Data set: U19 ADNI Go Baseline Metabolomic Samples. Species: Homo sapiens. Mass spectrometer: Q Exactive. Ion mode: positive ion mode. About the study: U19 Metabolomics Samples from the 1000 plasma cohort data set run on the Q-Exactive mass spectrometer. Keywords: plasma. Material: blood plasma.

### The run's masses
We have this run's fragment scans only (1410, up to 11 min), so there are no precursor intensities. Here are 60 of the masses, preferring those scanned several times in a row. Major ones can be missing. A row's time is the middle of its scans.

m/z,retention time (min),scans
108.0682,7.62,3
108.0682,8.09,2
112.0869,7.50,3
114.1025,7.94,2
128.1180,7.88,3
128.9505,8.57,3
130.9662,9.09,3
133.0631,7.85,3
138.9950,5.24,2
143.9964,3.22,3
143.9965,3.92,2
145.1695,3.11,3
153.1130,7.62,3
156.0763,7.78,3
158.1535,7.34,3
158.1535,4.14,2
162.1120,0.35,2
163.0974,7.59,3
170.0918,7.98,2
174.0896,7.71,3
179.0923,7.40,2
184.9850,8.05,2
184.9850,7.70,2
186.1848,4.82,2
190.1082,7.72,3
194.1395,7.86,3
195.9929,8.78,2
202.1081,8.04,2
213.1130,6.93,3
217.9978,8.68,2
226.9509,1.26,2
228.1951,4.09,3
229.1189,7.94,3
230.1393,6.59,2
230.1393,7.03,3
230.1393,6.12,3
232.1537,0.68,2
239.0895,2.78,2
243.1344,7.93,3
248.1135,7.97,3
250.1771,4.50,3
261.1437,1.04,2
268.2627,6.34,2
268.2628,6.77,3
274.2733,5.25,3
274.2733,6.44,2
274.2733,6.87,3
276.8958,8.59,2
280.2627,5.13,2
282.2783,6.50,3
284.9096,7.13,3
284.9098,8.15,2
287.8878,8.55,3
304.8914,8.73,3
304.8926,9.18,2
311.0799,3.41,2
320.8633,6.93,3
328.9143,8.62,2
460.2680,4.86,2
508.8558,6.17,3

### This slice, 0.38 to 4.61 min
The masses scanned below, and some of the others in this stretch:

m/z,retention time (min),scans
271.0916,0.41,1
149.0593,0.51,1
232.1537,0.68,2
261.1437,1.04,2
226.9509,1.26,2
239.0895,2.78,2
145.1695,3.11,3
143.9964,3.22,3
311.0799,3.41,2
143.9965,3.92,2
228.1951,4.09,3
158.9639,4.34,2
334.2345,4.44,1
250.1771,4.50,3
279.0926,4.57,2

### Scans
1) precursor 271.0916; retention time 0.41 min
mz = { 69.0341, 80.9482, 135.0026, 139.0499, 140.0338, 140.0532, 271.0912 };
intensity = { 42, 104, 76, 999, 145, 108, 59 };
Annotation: Ion C11H15N2O6+, likely [M+H]+ of C11H14N2O6; structure open. (p = 0.91).
Chance of each structure for C11H14N2O6 [M+H]+: 0.09 1 Beta-ribofuranosylpyridin-4-one 3-carboxamide, NC(=O)c1cn(C2OC(CO)C(O)C2O)ccc1=O; 0.07 NC(=O)c1cccn(C2OC(CO)C(O)C2O)c1=O; 0.84 not listed
Peaks: 271.0912 = C11H15N2O6+ (precursor); 140.0338 = C6H6NO3+; 139.0499 = C6H7N2O2+; 135.0026 = C2H3N2O5+; 69.0341 = C4H5O+

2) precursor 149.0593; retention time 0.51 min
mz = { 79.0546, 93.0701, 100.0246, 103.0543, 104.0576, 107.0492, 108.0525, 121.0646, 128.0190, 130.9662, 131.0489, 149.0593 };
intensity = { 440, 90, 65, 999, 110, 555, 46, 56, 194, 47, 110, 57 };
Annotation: Composition C9H9O2+; not identified further. (p = 1.00).
Peaks: 149.0593 = C9H9O2+ (precursor); 131.0489 = C9H7O+ loss of H2O; 121.0646 = C8H9O+ loss of CO; 107.0492 = C7H7O+ loss of C2H2O; 103.0543 = C8H7+ loss of CH2O2; 93.0701 = C7H9+ loss of C2O2; 79.0546 = C6H7+ loss of C3H2O2

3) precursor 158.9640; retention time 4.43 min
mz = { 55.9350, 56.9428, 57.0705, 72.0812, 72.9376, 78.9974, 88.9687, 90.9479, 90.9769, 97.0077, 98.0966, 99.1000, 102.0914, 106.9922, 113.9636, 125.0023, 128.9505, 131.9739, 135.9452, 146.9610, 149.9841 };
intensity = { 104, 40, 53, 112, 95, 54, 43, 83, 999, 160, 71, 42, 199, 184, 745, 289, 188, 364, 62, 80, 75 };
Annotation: Reads as salt cluster ion. This scan alone may not settle the call. (p = 0.77)

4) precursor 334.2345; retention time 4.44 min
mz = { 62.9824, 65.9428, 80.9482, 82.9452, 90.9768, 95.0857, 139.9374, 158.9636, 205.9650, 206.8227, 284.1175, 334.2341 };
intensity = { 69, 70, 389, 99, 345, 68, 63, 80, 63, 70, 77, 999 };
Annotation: Composition C18H33NNaO3+; not identified further. This ion alone may not settle the call.

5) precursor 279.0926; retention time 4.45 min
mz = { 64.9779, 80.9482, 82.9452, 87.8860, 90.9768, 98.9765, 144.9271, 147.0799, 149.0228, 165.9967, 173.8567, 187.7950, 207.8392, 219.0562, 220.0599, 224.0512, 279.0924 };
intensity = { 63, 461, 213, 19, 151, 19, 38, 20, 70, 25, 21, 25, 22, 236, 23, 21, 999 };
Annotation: Composition C18H16OP+; not identified further. This scan alone may not settle the call. Much of the strong signal is not assigned to this ion.

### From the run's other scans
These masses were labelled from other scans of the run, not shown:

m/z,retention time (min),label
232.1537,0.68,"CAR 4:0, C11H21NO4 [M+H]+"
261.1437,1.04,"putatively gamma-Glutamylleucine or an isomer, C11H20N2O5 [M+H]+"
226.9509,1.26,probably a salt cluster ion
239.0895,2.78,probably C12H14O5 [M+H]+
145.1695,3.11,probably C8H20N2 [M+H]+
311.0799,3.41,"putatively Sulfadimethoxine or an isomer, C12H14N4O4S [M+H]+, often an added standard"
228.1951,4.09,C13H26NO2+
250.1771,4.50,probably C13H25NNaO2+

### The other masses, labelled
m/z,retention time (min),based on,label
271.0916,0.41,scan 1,probably C11H14N2O6 [M+H]+
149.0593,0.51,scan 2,C9H9O2+
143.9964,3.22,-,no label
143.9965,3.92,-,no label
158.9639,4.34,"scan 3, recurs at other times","probably a salt cluster ion (perhaps background, or a peak's tail)"
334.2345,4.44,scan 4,probably C18H33NNaO3+
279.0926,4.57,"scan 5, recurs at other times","probably C18H16OP+ (the spectrum may be mixed) (perhaps background, or a peak's tail)"